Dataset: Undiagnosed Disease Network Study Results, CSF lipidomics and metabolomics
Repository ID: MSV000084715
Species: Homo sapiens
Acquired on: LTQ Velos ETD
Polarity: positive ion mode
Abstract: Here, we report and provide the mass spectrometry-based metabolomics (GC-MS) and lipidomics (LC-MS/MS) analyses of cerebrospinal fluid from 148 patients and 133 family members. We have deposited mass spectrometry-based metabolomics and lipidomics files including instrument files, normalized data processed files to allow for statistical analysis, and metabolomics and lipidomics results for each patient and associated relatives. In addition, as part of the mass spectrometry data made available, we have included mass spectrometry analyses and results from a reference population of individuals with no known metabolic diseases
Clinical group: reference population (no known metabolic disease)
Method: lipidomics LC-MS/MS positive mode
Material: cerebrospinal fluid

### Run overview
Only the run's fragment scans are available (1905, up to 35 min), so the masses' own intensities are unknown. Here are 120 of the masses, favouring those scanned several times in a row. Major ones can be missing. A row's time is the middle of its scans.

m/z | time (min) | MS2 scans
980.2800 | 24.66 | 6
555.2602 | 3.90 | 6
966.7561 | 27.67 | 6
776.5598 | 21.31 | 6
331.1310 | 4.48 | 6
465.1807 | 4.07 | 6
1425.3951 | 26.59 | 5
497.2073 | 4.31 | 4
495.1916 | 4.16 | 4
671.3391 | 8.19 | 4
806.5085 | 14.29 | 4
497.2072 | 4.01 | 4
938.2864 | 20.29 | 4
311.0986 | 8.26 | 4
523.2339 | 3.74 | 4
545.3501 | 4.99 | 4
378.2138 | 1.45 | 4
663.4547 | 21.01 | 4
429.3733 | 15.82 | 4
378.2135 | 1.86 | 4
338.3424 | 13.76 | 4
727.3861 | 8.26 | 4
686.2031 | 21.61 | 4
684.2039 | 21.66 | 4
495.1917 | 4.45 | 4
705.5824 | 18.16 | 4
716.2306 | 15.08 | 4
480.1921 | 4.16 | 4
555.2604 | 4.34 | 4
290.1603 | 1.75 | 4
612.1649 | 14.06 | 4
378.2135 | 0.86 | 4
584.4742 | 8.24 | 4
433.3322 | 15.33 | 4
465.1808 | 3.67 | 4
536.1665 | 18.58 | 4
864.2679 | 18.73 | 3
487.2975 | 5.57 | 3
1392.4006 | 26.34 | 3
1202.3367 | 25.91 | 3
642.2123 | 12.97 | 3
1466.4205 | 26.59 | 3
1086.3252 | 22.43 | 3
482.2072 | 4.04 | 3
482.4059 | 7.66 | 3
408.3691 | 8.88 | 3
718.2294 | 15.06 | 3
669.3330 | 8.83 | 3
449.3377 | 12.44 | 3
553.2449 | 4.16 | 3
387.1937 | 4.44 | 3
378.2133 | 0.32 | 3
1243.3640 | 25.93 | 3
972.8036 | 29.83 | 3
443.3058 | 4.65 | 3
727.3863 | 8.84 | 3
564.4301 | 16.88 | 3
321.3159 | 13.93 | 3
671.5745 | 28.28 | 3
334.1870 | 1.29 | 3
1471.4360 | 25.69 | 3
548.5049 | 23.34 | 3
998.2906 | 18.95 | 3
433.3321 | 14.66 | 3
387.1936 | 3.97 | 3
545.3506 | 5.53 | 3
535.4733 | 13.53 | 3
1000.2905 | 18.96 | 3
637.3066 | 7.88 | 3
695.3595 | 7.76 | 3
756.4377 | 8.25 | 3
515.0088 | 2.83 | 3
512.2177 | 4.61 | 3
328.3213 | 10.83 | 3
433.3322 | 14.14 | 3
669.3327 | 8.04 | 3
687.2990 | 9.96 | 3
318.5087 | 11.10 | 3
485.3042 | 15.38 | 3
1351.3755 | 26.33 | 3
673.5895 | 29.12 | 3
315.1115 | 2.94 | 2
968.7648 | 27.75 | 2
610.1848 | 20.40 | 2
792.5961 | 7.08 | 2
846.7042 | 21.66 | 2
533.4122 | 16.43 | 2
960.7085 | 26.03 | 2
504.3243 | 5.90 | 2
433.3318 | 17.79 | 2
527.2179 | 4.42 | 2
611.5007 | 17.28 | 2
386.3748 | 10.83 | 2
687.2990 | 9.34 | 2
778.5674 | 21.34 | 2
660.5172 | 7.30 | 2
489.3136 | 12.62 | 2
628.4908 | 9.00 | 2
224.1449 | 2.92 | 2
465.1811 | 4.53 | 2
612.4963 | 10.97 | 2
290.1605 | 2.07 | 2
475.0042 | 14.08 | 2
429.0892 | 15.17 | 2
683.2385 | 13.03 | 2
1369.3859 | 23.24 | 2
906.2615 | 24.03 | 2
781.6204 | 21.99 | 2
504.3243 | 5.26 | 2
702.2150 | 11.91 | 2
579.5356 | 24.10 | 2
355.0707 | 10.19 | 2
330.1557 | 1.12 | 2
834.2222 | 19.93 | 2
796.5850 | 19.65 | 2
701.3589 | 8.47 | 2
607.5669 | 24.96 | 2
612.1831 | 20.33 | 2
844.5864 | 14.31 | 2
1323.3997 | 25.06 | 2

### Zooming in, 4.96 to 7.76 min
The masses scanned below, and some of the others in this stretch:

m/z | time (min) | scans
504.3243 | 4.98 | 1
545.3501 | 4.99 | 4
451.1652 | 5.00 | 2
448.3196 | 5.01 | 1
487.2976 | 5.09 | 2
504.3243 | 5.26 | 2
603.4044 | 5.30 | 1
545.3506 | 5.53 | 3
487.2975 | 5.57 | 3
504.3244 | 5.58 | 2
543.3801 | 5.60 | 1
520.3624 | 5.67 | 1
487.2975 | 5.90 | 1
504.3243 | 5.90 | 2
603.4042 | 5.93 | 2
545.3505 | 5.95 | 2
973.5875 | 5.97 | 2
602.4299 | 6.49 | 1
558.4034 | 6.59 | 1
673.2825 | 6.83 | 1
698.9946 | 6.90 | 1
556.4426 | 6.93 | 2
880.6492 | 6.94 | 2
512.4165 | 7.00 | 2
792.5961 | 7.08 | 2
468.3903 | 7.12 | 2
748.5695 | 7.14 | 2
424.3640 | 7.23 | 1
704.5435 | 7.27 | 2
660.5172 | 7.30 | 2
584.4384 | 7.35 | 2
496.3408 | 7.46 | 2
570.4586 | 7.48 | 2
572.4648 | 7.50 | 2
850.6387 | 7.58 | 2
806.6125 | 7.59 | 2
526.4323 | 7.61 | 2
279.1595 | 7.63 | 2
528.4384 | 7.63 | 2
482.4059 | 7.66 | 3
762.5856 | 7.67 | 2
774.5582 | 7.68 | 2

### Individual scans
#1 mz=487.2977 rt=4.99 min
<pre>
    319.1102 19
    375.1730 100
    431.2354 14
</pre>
Tentatively CC(C)(C)c1cc2c(c(C(C)(C)C)c1)OP(=O)(O)Oc1c(cc(C(C)(C)C)cc1C(C)(C)C)C2 (C29H43O4P, [M+H]+). (p = 0.53). Class: Organic phosphoric acids and derivatives.
Peak formulas, by exact mass: 431.2354 C25H36O4P+ (C4H8 lost); 375.1730 C21H28O4P+ (C8H16 lost); 319.1102 C17H20O4P+ (C12H24 lost)
Chance of each structure for C29H43O4P [M+H]+: CC(C)(C)c1cc2c(c(C(C)(C)C)c1)OP(=O)(O)Oc1c(cc(C(C)(C)C)cc1C(C)(C)C)C2 0.53; CC(C)(C)c1ccc2c(C(C)(C)C)c1Cc1c(C(C)(C)C)ccc(c1C(C)(C)C)OP(=O)(O)O2 0.04; COP1(=O)Oc2c(cc(C(C)(C)C)cc2C(C)(C)C)-c2cc(C(C)(C)C)cc(C(C)(C)C)c2O1 0.04; CC(C)(C)c1cc2c(c(C(C)(C)C)c1)Cc1c(cc(C(C)(C)C)cc1C(C)(C)C)OP(=O)(O)O2 0.04; something else 0.35

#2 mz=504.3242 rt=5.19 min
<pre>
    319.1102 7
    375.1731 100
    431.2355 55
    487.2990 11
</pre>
Tentative composition C29H47NO4P+. (p = 0.59).
Peak formulas, by exact mass: 487.2990 C29H44O4P+ (NH3 lost); 431.2355 C25H36O4P+ (C4H11N lost); 375.1731 C21H28O4P+ (C8H19N lost); 319.1102 C17H20O4P+ (C12H27N lost)
Chance of each structure for C29H43O4P [M+NH4]+: CC(C)(C)c1cc2c(c(C(C)(C)C)c1)OP(=O)(O)Oc1c(cc(C(C)(C)C)cc1C(C)(C)C)C2 0.47; something else 0.53

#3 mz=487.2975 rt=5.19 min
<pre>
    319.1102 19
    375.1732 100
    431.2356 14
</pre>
Tentatively CC(C)(C)c1cc2c(c(C(C)(C)C)c1)OP(=O)(O)Oc1c(cc(C(C)(C)C)cc1C(C)(C)C)C2 (C29H43O4P, [M+H]+). (p = 0.54). Class: Organic phosphoric acids and derivatives.
Peak formulas, by exact mass: 431.2356 C25H36O4P+ (C4H8 lost); 375.1732 C21H28O4P+ (C8H16 lost); 319.1102 C17H20O4P+ (C12H24 lost)
Chance of each structure for C29H43O4P [M+H]+: CC(C)(C)c1cc2c(c(C(C)(C)C)c1)OP(=O)(O)Oc1c(cc(C(C)(C)C)cc1C(C)(C)C)C2 0.54; CC(C)(C)c1ccc2c(C(C)(C)C)c1Cc1c(C(C)(C)C)ccc(c1C(C)(C)C)OP(=O)(O)O2 0.04; COP1(=O)Oc2c(cc(C(C)(C)C)cc2C(C)(C)C)-c2cc(C(C)(C)C)cc(C(C)(C)C)c2O1 0.04; CC(C)(C)c1cc2c(c(C(C)(C)C)c1)Cc1c(cc(C(C)(C)C)cc1C(C)(C)C)OP(=O)(O)O2 0.04; something else 0.34

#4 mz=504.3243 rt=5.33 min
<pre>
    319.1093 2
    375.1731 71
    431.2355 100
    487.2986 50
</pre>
Tentative composition C29H47NO4P+. (p = 0.59).
Peak formulas, by exact mass: 487.2986 C29H44O4P+ (NH3 lost); 431.2355 C25H36O4P+ (C4H11N lost); 375.1731 C21H28O4P+ (C8H19N lost)
Chance of each structure for C29H43O4P [M+NH4]+: CC(C)(C)c1cc2c(c(C(C)(C)C)c1)OP(=O)(O)Oc1c(cc(C(C)(C)C)cc1C(C)(C)C)C2 0.47; something else 0.53

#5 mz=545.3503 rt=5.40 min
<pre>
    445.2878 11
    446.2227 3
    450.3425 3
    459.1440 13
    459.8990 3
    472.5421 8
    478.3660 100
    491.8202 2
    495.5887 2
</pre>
Tentative composition C31H50N2O4P+. Another ion of the same compound would help confirm this. Some main peaks are unassigned, so the spectrum may be mixed.

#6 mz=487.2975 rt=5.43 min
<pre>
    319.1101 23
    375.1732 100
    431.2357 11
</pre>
Tentatively CC(C)(C)c1cc2c(c(C(C)(C)C)c1)OP(=O)(O)Oc1c(cc(C(C)(C)C)cc1C(C)(C)C)C2 (C29H43O4P, [M+H]+). (p = 0.54). Class: Organic phosphoric acids and derivatives.
Peak formulas, by exact mass: 431.2357 C25H36O4P+ (C4H8 lost); 375.1732 C21H28O4P+ (C8H16 lost); 319.1101 C17H20O4P+ (C12H24 lost)
Chance of each structure for C29H43O4P [M+H]+: CC(C)(C)c1cc2c(c(C(C)(C)C)c1)OP(=O)(O)Oc1c(cc(C(C)(C)C)cc1C(C)(C)C)C2 0.54; CC(C)(C)c1ccc2c(C(C)(C)C)c1Cc1c(C(C)(C)C)ccc(c1C(C)(C)C)OP(=O)(O)O2 0.04; COP1(=O)Oc2c(cc(C(C)(C)C)cc2C(C)(C)C)-c2cc(C(C)(C)C)cc(C(C)(C)C)c2O1 0.04; CC(C)(C)c1cc2c(c(C(C)(C)C)c1)Cc1c(cc(C(C)(C)C)cc1C(C)(C)C)OP(=O)(O)O2 0.04; something else 0.34

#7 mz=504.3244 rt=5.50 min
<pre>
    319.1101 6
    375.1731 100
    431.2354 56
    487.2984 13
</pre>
Elutes with scan 6, and the two masses fit one molecule, C29H43O4P, as [M+H]+ there and [M+NH4]+ here. The ion is then C29H47NO4P+.
Peak formulas, by exact mass: 487.2984 C29H44O4P+ (NH3 lost); 431.2354 C25H36O4P+ (C4H11N lost); 375.1731 C21H28O4P+ (C8H19N lost); 319.1101 C17H20O4P+ (C12H27N lost)
Chance of each structure for C29H43O4P [M+NH4]+: CC(C)(C)c1cc2c(c(C(C)(C)C)c1)OP(=O)(O)Oc1c(cc(C(C)(C)C)cc1C(C)(C)C)C2 0.47; something else 0.53

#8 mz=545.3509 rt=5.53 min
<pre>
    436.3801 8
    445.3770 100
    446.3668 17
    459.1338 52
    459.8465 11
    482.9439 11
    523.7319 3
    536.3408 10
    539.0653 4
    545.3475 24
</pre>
Tentative composition C31H50N2O4P+. Another ion of the same compound would help confirm this.

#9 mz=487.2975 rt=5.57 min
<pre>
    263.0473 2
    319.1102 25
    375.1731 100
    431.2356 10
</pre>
Tentatively CC(C)(C)c1cc2c(c(C(C)(C)C)c1)OP(=O)(O)Oc1c(cc(C(C)(C)C)cc1C(C)(C)C)C2 (C29H43O4P, [M+H]+). (p = 0.54).
Peak formulas, by exact mass: 431.2356 C25H36O4P+ (C4H8 lost); 375.1731 C21H28O4P+ (C8H16 lost); 319.1102 C17H20O4P+ (C12H24 lost)
Chance of each structure for C29H43O4P [M+H]+: CC(C)(C)c1cc2c(c(C(C)(C)C)c1)OP(=O)(O)Oc1c(cc(C(C)(C)C)cc1C(C)(C)C)C2 0.54; CC(C)(C)c1ccc2c(C(C)(C)C)c1Cc1c(C(C)(C)C)ccc(c1C(C)(C)C)OP(=O)(O)O2 0.04; COP1(=O)Oc2c(cc(C(C)(C)C)cc2C(C)(C)C)-c2cc(C(C)(C)C)cc(C(C)(C)C)c2O1 0.04; CC(C)(C)c1cc2c(c(C(C)(C)C)c1)Cc1c(cc(C(C)(C)C)cc1C(C)(C)C)OP(=O)(O)O2 0.04; something else 0.34

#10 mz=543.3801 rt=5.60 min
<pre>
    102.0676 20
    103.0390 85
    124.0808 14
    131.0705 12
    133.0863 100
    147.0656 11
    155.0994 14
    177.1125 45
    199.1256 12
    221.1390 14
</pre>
Formula candidates: C30H56O6P+ 0.74. The first would be C30H55O6P as [M+H]+. If C30H56O6P+: fragments: 131.0705 C6H11O3+, 103.0390 C4H7O3+.

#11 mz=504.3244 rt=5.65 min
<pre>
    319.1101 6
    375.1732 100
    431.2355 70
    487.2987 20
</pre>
This mass peaks at the same time as that of scan 6, and the two masses fit one molecule, C29H43O4P, as [M+H]+ there and [M+NH4]+ here. The ion is then C29H47NO4P+.
Peak formulas, by exact mass: 487.2987 C29H44O4P+ (NH3 lost); 431.2355 C25H36O4P+ (C4H11N lost); 375.1732 C21H28O4P+ (C8H19N lost); 319.1101 C17H20O4P+ (C12H27N lost)
Chance of each structure for C29H43O4P [M+NH4]+: CC(C)(C)c1cc2c(c(C(C)(C)C)c1)OP(=O)(O)Oc1c(cc(C(C)(C)C)cc1C(C)(C)C)C2 0.47; something else 0.53

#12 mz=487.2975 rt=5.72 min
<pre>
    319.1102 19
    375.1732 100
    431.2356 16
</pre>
Tentatively CC(C)(C)c1cc2c(c(C(C)(C)C)c1)OP(=O)(O)Oc1c(cc(C(C)(C)C)cc1C(C)(C)C)C2 (C29H43O4P, [M+H]+). (p = 0.54). Class: Organic phosphoric acids and derivatives.
Peak formulas, by exact mass: 431.2356 C25H36O4P+ (C4H8 lost); 375.1732 C21H28O4P+ (C8H16 lost); 319.1102 C17H20O4P+ (C12H24 lost)
Chance of each structure for C29H43O4P [M+H]+: CC(C)(C)c1cc2c(c(C(C)(C)C)c1)OP(=O)(O)Oc1c(cc(C(C)(C)C)cc1C(C)(C)C)C2 0.54; CC(C)(C)c1ccc2c(C(C)(C)C)c1Cc1c(C(C)(C)C)ccc(c1C(C)(C)C)OP(=O)(O)O2 0.04; COP1(=O)Oc2c(cc(C(C)(C)C)cc2C(C)(C)C)-c2cc(C(C)(C)C)cc(C(C)(C)C)c2O1 0.04; CC(C)(C)c1cc2c(c(C(C)(C)C)c1)Cc1c(cc(C(C)(C)C)cc1C(C)(C)C)OP(=O)(O)O2 0.04; something else 0.34

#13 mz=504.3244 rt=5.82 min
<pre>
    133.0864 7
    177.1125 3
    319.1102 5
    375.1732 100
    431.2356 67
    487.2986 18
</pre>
Tentative composition C29H47NO4P+. (p = 0.59).
Peak formulas, by exact mass: 487.2986 C29H44O4P+ (NH3 lost); 431.2356 C25H36O4P+ (C4H11N lost); 375.1732 C21H28O4P+ (C8H19N lost); 319.1102 C17H20O4P+ (C12H27N lost)
Chance of each structure for C29H43O4P [M+NH4]+: CC(C)(C)c1cc2c(c(C(C)(C)C)c1)OP(=O)(O)Oc1c(cc(C(C)(C)C)cc1C(C)(C)C)C2 0.47; something else 0.53

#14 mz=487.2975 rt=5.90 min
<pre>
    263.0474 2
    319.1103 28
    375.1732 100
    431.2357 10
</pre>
Tentatively CC(C)(C)c1cc2c(c(C(C)(C)C)c1)OP(=O)(O)Oc1c(cc(C(C)(C)C)cc1C(C)(C)C)C2 (C29H43O4P, [M+H]+). (p = 0.54). Class: Organic phosphoric acids and derivatives.
Peak formulas, by exact mass: 431.2357 C25H36O4P+ (C4H8 lost); 375.1732 C21H28O4P+ (C8H16 lost); 319.1103 C17H20O4P+ (C12H24 lost)
Chance of each structure for C29H43O4P [M+H]+: CC(C)(C)c1cc2c(c(C(C)(C)C)c1)OP(=O)(O)Oc1c(cc(C(C)(C)C)cc1C(C)(C)C)C2 0.54; CC(C)(C)c1ccc2c(C(C)(C)C)c1Cc1c(C(C)(C)C)ccc(c1C(C)(C)C)OP(=O)(O)O2 0.04; COP1(=O)Oc2c(cc(C(C)(C)C)cc2C(C)(C)C)-c2cc(C(C)(C)C)cc(C(C)(C)C)c2O1 0.04; CC(C)(C)c1cc2c(c(C(C)(C)C)c1)Cc1c(cc(C(C)(C)C)cc1C(C)(C)C)OP(=O)(O)O2 0.04; something else 0.34

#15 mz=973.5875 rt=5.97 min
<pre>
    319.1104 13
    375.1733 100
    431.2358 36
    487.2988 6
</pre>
Comes out with scan 14, and together they fit one molecule, C29H43O4P, as [M+H]+ there and [2M+H]+ here. So this ion is probably C58H87O8P2+.

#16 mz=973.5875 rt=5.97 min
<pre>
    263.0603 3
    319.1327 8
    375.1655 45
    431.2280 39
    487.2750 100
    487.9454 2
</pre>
Appears at about the same time as scan 14, and the two masses fit one molecule, C29H43O4P, as [M+H]+ there and [2M+H]+ here. The ion is then C58H87O8P2+.

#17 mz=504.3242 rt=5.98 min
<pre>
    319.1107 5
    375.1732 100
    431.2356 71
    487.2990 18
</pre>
Elutes with scan 14, and together they fit one molecule, C29H43O4P, as [M+H]+ there and [M+NH4]+ here. So this ion is probably C29H47NO4P+.
Peak formulas, by exact mass: 487.2990 C29H44O4P+ (NH3 lost); 431.2356 C25H36O4P+ (C4H11N lost); 375.1732 C21H28O4P+ (C8H19N lost); 319.1107 C17H20O4P+ (C12H27N lost)
Chance of each structure for C29H43O4P [M+NH4]+: CC(C)(C)c1cc2c(c(C(C)(C)C)c1)OP(=O)(O)Oc1c(cc(C(C)(C)C)cc1C(C)(C)C)C2 0.47; something else 0.53

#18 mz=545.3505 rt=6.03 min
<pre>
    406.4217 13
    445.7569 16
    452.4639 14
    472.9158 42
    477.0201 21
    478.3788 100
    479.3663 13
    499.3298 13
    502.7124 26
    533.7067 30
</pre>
Tentative composition C31H50N2O4P+. Another ion of the same compound would help confirm this.

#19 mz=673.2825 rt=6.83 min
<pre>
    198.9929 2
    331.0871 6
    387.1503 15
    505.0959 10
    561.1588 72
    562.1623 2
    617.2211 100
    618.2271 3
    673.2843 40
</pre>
Precursor loses C4H8 to 617.2211. Formula candidates: C28H50O16P+ 0.14.

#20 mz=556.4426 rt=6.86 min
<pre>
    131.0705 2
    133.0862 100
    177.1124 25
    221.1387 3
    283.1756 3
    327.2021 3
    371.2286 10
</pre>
Tentatively Octaethylene glycol monododecyl ether, CCCCCCCCCCCCOCCOCCOCCOCCOCCOCCOCCOCCO or a related isomer (C28H58O9, [M+NH4]+). (p = 0.68). Class: Organooxygen compounds.
Peak formulas, by exact mass: 371.2286 C16H35O9+ (C12H27N lost); 177.1124 C8H17O4+; 133.0862 C6H13O3+

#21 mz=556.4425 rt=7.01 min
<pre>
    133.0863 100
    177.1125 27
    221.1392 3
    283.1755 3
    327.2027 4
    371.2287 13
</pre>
Tentatively Octaethylene glycol monododecyl ether, CCCCCCCCCCCCOCCOCCOCCOCCOCCOCCOCCOCCO or a related isomer (C28H58O9, [M+NH4]+). (p = 0.68). Class: Organooxygen compounds.
Peak formulas, by exact mass: 371.2287 C16H35O9+ (C12H27N lost); 327.2027 C14H31O8+; 177.1125 C8H17O4+; 133.0863 C6H13O3+

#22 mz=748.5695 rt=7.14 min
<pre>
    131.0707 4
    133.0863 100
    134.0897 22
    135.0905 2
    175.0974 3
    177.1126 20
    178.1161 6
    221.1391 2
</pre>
Ion C37H80NO13+, likely [M+NH4]+ of C37H76O13; structure open. The selected precursor is its M+2 isotope peak. (p = 0.70)

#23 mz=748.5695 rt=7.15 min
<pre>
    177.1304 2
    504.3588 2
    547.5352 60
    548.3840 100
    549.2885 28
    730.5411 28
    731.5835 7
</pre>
Tentative composition C37H80NO13+. The selected precursor is its M+2 isotope peak.

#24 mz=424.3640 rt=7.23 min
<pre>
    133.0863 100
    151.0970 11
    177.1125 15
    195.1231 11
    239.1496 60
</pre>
Likely Laureth-5, CCCCCCCCCCCCOCCOCCOCCOCCOCCO or a close isomer (C22H46O6, [M+NH4]+). (p = 0.79). Class: Organooxygen compounds.
Peak formulas, by exact mass: 239.1496 C10H23O6+ (C12H27N lost); 195.1231 C8H19O5+; 151.0970 C6H15O4+
Chance of each structure for C22H46O6 [M+NH4]+: Laureth-5, CCCCCCCCCCCCOCCOCCOCCOCCOCCO 0.44; CCCCCCCCCCC(C)OCCOCCOCCOCCOCCO 0.17; CCCCCCCCCC(CC)OCCOCCOCCOCCOCCO 0.04; CCCCCCCC(CCCC)OCCOCCOCCOCCOCCO 0.03; something else 0.32

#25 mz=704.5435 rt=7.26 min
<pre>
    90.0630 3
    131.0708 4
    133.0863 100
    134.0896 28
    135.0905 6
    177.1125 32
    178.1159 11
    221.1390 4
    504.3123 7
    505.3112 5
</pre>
Tentative composition C35H76NO12+. The selected precursor is its M+2 isotope peak. (p = 0.65)

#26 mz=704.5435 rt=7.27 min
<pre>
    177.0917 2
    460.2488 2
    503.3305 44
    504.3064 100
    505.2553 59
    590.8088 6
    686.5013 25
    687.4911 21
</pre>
Tentative composition C35H76NO12+. The selected precursor is its M+2 isotope peak. (p = 0.70)

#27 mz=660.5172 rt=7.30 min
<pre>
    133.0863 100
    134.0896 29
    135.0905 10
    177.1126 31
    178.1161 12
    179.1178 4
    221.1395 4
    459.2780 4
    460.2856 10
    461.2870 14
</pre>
Tentative composition C33H72NO11+. The selected precursor is its M+2 isotope peak. (p = 0.66)

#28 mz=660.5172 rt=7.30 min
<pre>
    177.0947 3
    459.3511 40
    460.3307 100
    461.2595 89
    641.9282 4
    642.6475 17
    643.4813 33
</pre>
Tentative composition C33H72NO11+. The selected precursor is its M+2 isotope peak.

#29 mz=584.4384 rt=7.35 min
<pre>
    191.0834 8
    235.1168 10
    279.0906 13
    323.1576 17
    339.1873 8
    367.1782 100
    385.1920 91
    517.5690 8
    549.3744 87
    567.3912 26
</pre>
Composition C29H62NO10+; not identified further. A better scan would help confirm this. Some main peaks are unassigned, so the spectrum may be mixed.

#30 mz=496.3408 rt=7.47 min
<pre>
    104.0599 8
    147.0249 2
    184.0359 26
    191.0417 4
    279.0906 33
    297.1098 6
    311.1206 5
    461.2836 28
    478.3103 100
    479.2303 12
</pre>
Composition C24H51NO7P+; not identified further. A better scan would help confirm this. (p = 0.97).
Peak formulas, by exact mass: 297.1098 C11H22O7P+ (C13H29N lost); 184.0359 C4H11NO5P+

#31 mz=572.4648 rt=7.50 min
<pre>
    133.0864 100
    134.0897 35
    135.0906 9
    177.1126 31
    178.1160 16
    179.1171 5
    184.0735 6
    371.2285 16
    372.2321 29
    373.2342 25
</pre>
Ion C29H64NO9+, likely [M+NH4]+ of C29H60O9; structure open. The selected precursor is its M+2 isotope peak. (p = 0.78)

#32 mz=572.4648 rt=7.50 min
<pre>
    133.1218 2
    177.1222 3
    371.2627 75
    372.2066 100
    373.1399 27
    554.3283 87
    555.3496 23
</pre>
Tentative composition C29H64NO9+. The selected precursor is its M+2 isotope peak.

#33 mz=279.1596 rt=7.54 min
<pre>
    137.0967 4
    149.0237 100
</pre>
Tentatively Dibutyl phthalate, CCCCOC(=O)c1ccccc1C(=O)OCCCC or a related isomer (C16H22O4, [M+H]+). (p = 0.51). Class: Benzene and substituted derivatives.
Peak formulas, by exact mass: 149.0237 C8H5O3+ (C8H18O lost)

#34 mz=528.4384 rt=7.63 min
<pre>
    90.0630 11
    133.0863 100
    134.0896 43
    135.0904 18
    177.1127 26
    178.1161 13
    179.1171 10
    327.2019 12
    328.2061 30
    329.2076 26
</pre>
Tentative composition C27H60NO8+. The selected precursor is its M+2 isotope peak.

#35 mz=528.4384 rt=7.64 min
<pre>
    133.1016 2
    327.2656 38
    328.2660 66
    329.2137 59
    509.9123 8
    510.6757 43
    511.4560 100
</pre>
Tentative composition C27H60NO8+. The selected precursor is its M+2 isotope peak.

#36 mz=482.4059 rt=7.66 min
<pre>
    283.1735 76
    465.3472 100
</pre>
Composition C25H56NO7+; not identified further. A better scan would help confirm this. Some main peaks are unassigned, so the spectrum may be mixed.

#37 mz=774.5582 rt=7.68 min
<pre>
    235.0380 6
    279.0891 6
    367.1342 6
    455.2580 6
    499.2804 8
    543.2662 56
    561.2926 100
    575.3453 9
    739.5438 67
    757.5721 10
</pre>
Composition C38H80NO14+; not identified further. A better scan would help confirm this. Some main peaks are unassigned, so the spectrum may be mixed.

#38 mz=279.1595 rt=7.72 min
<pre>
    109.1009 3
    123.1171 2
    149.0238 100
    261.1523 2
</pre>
Tentatively Dibutyl phthalate, CCCCOC(=O)c1ccccc1C(=O)OCCCC or a related isomer (C16H22O4, [M+H]+). (p = 0.51).
Peak formulas, by exact mass: 149.0238 C8H5O3+ (C8H18O lost)

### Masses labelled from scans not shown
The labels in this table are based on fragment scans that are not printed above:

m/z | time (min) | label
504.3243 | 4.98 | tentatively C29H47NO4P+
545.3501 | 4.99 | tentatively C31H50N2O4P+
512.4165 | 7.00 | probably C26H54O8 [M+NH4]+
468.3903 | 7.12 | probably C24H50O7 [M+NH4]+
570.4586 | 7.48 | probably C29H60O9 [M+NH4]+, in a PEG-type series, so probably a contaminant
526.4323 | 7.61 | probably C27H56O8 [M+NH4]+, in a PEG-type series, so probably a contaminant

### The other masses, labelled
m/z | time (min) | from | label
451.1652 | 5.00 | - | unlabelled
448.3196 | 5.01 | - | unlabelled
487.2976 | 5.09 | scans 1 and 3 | tentatively CC(C)(C)c1cc2c(c(C(C)(C)C)c1)OP(=O)(O)Oc1c(cc(C(C)(C)C)cc1C(C)(C)C)C2, C29H43O4P [M+H]+, usually a lab contaminant
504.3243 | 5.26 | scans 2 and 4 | tentatively C29H47NO4P+
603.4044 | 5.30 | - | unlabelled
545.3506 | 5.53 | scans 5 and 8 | tentatively C31H50N2O4P+ (the spectrum may be mixed)
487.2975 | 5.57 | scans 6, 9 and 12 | tentatively CC(C)(C)c1cc2c(c(C(C)(C)C)c1)OP(=O)(O)Oc1c(cc(C(C)(C)C)cc1C(C)(C)C)C2, C29H43O4P [M+H]+, usually a lab contaminant
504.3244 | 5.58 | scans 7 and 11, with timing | probably [M+NH4]+ of the molecule that gives 487.2975 (C29H43O4P), usually a lab contaminant
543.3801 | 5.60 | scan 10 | unlabelled
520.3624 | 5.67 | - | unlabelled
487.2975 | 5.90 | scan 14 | tentatively CC(C)(C)c1cc2c(c(C(C)(C)C)c1)OP(=O)(O)Oc1c(cc(C(C)(C)C)cc1C(C)(C)C)C2, C29H43O4P [M+H]+, usually a lab contaminant
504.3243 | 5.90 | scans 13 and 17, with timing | probably [M+NH4]+ of the molecule that gives 487.2975 (C29H43O4P), usually a lab contaminant
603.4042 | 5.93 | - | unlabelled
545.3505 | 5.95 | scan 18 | tentatively C31H50N2O4P+
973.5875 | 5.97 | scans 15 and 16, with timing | probably [2M+H]+ of the molecule that gives 487.2975 (C29H43O4P), usually a lab contaminant
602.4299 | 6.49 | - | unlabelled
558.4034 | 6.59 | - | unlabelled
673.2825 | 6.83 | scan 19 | unlabelled
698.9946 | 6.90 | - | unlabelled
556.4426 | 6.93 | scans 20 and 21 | tentatively Octaethylene glycol monododecyl ether or an isomer, C28H58O9 [M+NH4]+, usually a lab contaminant
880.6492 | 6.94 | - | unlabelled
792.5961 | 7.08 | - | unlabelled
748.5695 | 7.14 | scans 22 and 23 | perhaps an isotope peak of C37H80NO13+
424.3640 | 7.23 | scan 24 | likely Laureth-5 or an isomer, C22H46O6 [M+NH4]+, usually a lab contaminant
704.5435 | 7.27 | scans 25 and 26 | perhaps an isotope peak of C35H76NO12+
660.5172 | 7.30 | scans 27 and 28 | perhaps an isotope peak of C33H72NO11+
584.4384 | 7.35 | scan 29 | probably C29H62NO10+ (the spectrum may be mixed)
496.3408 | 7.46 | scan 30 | probably C24H51NO7P+
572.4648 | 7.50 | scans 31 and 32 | perhaps an isotope peak of C29H64NO9+
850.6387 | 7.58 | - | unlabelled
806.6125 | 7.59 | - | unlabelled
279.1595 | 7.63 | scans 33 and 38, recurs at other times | tentatively Dibutyl phthalate or an isomer, C16H22O4 [M+H]+, usually a lab contaminant (perhaps background, or a peak's tail)
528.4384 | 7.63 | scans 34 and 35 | perhaps an isotope peak of C27H60NO8+
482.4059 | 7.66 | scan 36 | probably C25H56NO7+ (the spectrum may be mixed), in a PEG-type series, so probably a contaminant
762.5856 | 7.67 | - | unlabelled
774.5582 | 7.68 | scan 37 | probably C38H80NO14+ (the spectrum may be mixed)

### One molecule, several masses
- At 5.57 min, 2 masses probably come from one molecule, tentatively CC(C)(C)c1cc2c(c(C(C)(C)C)c1)OP(=O)(O)Oc1c(cc(C(C)(C)C)cc1C(C)(C)C)C2 (C29H43O4P), usually a lab contaminant: 487.2975 [M+H]+ and 504.3244 [M+NH4]+.
- At 5.90 min, 3 masses probably come from one molecule, tentatively CC(C)(C)c1cc2c(c(C(C)(C)C)c1)OP(=O)(O)Oc1c(cc(C(C)(C)C)cc1C(C)(C)C)C2 (C29H43O4P), usually a lab contaminant: 487.2975 [M+H]+, 504.3243 [M+NH4]+ and 973.5875 [2M+H]+.